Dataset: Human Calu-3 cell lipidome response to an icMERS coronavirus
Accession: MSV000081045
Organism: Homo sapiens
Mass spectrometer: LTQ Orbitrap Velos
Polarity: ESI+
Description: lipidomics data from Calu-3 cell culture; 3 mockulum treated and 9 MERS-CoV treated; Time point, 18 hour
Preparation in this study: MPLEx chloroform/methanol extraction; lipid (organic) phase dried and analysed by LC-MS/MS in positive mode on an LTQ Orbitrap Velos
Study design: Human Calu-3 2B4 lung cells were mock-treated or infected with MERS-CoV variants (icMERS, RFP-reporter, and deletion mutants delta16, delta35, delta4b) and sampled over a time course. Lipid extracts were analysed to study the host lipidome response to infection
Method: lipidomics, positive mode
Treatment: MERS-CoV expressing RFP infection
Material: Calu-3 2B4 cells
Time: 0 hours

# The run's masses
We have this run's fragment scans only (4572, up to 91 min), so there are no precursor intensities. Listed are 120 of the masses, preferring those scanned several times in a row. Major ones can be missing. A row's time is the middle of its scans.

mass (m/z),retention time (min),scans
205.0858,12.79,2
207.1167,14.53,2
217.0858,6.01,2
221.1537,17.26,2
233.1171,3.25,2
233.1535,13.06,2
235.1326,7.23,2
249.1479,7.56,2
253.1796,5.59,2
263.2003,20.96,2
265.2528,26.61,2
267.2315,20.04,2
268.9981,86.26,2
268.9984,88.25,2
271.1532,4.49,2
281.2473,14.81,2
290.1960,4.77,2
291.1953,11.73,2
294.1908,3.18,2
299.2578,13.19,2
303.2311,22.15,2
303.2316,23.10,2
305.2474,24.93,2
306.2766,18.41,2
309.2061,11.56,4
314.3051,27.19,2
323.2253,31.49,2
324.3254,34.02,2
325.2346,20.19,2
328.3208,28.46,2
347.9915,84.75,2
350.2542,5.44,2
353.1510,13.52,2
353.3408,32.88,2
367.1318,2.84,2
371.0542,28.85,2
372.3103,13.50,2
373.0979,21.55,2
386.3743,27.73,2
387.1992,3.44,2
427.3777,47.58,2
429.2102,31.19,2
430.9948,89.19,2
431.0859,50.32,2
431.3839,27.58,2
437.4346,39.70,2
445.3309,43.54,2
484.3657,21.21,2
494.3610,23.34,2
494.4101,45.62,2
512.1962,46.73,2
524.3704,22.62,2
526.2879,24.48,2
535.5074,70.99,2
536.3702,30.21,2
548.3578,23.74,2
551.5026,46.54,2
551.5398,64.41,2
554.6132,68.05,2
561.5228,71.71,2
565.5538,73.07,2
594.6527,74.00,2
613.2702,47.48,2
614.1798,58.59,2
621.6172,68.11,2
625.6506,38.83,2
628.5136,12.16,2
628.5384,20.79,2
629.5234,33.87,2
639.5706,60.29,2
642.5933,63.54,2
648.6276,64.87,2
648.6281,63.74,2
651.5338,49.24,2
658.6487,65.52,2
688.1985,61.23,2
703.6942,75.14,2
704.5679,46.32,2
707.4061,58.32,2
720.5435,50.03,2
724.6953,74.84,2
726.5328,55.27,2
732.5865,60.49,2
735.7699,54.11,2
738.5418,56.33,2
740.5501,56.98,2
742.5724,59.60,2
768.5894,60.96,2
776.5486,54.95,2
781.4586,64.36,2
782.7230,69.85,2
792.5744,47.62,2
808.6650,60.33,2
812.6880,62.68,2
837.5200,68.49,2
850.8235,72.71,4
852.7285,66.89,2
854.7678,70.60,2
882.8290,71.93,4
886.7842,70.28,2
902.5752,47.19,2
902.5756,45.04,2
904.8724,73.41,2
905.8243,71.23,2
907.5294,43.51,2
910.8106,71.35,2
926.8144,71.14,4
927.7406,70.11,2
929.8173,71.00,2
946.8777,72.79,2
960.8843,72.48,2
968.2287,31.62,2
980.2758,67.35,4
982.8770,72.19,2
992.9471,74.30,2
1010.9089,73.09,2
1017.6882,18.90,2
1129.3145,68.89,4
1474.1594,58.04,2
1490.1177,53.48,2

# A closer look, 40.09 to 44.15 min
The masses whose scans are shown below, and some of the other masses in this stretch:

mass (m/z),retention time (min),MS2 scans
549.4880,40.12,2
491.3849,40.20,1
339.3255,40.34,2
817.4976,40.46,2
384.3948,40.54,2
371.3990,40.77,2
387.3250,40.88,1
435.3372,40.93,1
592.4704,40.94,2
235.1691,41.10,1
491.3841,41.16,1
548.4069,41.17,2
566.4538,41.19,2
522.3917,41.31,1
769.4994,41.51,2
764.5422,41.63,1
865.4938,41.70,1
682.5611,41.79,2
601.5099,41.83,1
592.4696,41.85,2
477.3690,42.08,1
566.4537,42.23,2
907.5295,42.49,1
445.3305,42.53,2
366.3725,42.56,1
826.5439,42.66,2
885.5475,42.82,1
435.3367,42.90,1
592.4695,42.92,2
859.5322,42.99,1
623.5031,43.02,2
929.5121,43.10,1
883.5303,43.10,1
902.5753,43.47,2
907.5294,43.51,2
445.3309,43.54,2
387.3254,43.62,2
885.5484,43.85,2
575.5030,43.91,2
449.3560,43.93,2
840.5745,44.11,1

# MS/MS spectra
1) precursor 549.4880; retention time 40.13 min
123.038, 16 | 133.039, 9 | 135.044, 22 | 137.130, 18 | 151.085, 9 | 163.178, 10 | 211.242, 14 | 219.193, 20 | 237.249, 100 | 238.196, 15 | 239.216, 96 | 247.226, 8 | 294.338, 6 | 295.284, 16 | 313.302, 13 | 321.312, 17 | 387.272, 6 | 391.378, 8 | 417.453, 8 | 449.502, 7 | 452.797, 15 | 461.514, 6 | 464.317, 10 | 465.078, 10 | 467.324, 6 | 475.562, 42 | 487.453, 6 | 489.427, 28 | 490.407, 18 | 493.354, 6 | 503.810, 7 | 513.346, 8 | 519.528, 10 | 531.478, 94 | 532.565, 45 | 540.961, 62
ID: The ion is C35H65O4+. This scan alone may not settle the call.

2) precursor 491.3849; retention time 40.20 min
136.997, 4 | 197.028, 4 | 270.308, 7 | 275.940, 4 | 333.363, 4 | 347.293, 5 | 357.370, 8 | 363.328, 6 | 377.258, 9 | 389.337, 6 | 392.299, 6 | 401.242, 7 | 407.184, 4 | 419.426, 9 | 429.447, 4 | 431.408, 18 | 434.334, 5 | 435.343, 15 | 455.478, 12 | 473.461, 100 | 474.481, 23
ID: Best ion formula, uncertain: C29H51N2O4+. This scan alone may not settle the call.

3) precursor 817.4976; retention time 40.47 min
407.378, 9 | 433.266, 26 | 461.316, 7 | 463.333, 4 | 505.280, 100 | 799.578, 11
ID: Best ion formula, uncertain: C44H75NaO10P+. This scan alone may not settle the call.

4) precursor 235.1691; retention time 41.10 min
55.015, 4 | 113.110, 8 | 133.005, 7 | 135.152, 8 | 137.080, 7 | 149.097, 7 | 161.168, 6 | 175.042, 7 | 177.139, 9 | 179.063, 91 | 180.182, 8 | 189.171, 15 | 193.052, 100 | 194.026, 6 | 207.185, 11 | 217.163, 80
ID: Best ion formula, uncertain: C15H23O2+. This scan alone may not settle the call. Some main peaks are unassigned, so the spectrum may be mixed.

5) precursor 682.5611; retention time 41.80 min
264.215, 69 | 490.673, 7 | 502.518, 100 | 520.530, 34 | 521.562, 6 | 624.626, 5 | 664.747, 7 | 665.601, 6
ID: Reads as inorganic or metal-containing ion. Estimated probability 0.80.

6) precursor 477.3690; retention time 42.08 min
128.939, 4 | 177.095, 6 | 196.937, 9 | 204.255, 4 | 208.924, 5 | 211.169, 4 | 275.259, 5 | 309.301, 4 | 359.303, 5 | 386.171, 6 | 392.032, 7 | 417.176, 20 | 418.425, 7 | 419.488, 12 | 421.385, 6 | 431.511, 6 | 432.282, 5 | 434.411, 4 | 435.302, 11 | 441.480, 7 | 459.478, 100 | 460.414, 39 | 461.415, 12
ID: Best ion formula, uncertain: C28H49N2O4+. This scan alone may not settle the call. Some main peaks are unassigned, so the spectrum may be mixed.

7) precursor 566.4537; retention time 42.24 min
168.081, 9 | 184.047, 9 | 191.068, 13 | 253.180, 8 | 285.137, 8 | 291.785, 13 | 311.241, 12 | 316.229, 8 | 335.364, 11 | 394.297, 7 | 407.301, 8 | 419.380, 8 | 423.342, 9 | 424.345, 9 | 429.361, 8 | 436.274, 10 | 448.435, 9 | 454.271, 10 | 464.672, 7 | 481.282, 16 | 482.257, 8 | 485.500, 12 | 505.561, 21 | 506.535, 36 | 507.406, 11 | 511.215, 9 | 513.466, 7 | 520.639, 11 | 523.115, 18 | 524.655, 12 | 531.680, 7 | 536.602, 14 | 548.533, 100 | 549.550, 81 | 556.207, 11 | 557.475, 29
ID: The ion is C30H65NO6P+. This scan alone may not settle the call. Some main peaks are unassigned, so the spectrum may be mixed.

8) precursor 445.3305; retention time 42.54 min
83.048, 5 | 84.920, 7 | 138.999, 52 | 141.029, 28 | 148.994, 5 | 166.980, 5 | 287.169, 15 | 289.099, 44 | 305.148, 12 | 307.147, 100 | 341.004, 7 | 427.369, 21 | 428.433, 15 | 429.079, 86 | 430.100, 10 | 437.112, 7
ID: Best ion formula, uncertain: C28H45O4+. This scan alone may not settle the call. Some main peaks are unassigned, so the spectrum may be mixed.

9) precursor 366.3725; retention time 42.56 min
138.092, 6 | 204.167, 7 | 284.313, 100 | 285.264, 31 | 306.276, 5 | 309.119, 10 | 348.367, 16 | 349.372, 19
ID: The ion is C24H48NO+. This scan alone may not settle the call.

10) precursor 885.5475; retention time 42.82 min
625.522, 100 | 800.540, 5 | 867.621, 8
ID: Best ion formula, uncertain: C47H82O13P+.

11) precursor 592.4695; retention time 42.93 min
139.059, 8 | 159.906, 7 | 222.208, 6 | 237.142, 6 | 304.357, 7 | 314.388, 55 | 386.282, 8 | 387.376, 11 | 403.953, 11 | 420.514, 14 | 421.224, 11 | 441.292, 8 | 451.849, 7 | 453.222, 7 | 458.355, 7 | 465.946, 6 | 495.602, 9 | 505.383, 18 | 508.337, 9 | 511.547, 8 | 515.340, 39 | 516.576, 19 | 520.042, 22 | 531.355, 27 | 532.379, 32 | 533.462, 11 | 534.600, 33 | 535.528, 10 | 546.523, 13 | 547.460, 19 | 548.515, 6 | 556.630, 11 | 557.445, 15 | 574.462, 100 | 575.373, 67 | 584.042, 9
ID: The ion is C32H67NO6P+. This scan alone may not settle the call. Some main peaks are unassigned, so the spectrum may be mixed.

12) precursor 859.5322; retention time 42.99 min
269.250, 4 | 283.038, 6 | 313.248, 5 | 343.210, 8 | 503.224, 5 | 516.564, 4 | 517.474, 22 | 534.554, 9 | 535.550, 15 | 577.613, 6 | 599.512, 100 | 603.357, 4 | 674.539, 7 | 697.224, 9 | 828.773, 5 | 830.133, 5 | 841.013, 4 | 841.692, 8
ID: Best ion formula, uncertain: C45H80O13P+.

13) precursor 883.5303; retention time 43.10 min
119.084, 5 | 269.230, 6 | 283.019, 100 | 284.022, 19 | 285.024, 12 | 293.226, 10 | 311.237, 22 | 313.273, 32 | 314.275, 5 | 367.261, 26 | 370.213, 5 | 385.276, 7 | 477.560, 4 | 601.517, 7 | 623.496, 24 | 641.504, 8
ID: The ion is C47H80O13P+.

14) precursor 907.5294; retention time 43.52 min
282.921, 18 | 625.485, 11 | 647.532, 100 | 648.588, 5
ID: Ion C47H81NaO13P+, likely [M+Na]+ of C47H81O13P; structure open. Estimated probability 0.91. Class: Glycerophospholipids. This scan alone may not settle the call.

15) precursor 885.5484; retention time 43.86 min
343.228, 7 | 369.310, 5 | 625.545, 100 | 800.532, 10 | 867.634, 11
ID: Ion C47H82O13P+, likely [M+H]+ of C47H81O13P; structure open. Estimated probability 0.92. Class: Glycerophospholipids. This scan alone may not settle the call.
Peak assignments:
343.228 C22H31O3+

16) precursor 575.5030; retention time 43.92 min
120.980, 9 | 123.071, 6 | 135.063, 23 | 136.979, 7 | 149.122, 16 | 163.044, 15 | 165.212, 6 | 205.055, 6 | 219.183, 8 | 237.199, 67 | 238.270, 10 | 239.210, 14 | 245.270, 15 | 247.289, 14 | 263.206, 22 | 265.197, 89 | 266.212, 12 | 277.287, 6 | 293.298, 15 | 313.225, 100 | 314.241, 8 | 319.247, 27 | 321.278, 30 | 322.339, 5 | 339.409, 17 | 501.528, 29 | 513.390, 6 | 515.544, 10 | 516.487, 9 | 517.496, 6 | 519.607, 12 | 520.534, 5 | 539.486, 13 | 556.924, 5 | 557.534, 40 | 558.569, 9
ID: Best ion formula, uncertain: C37H67O4+. This scan alone may not settle the call.

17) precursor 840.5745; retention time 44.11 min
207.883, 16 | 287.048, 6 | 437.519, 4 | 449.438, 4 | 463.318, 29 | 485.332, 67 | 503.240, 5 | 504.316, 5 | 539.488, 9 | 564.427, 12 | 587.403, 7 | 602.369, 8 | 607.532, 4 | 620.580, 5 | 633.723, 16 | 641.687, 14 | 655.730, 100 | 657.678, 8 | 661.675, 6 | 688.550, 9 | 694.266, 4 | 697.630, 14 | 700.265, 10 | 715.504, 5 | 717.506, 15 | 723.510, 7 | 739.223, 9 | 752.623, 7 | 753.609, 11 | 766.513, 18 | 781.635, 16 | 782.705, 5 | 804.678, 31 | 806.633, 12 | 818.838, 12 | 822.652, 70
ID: Best ion formula, uncertain: C46H83NO10P+. This scan alone may not settle the call. Some main peaks are unassigned, so the spectrum may be mixed.

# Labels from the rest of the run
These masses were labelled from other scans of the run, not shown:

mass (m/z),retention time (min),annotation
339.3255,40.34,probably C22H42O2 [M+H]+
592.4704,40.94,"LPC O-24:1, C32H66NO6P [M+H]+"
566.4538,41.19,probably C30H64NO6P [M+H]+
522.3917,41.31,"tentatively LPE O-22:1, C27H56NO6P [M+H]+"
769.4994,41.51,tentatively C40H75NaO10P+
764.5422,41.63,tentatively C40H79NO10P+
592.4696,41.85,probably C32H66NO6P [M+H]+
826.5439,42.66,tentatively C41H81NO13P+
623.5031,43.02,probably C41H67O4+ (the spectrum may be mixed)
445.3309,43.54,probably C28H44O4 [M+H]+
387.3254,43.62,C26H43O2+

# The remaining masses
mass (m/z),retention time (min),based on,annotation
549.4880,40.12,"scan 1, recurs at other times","probably C35H65O4+ (perhaps background, or a peak's tail)"
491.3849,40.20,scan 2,tentatively C29H51N2O4+
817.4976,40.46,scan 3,tentatively C44H75NaO10P+
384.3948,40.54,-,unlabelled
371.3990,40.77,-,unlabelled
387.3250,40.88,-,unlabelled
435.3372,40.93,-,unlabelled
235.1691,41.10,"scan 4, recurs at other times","tentatively C15H23O2+ (the spectrum may be mixed) (perhaps background, or a peak's tail)"
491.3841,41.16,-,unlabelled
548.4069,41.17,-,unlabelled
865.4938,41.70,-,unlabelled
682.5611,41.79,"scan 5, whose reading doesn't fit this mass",unlabelled
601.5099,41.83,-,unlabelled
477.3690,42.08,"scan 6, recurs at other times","tentatively C28H49N2O4+ (the spectrum may be mixed) (perhaps background, or a peak's tail)"
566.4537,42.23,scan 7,probably C30H65NO6P+ (the spectrum may be mixed)
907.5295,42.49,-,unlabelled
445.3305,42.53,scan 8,tentatively C28H45O4+ (the spectrum may be mixed)
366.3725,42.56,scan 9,probably C24H48NO+
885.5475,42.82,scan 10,tentatively C47H82O13P+
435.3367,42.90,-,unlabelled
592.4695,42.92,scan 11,probably C32H67NO6P+ (the spectrum may be mixed)
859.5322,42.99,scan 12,tentatively C45H80O13P+
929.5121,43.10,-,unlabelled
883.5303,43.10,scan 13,probably C47H80O13P+
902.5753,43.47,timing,probably [M+NH4]+ of the molecule that gives 907.5294 (C47H81O13P)
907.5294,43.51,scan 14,probably C47H81O13P [M+Na]+
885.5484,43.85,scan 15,probably C47H81O13P [M+H]+
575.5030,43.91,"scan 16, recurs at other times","tentatively C37H67O4+ (perhaps background, or a peak's tail)"
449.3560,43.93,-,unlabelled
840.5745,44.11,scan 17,tentatively C46H83NO10P+ (the spectrum may be mixed)

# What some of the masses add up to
- At 43.51 min, 2 masses probably come from one molecule, C47H81O13P: 907.5294 [M+Na]+ and 902.5753 [M+NH4]+.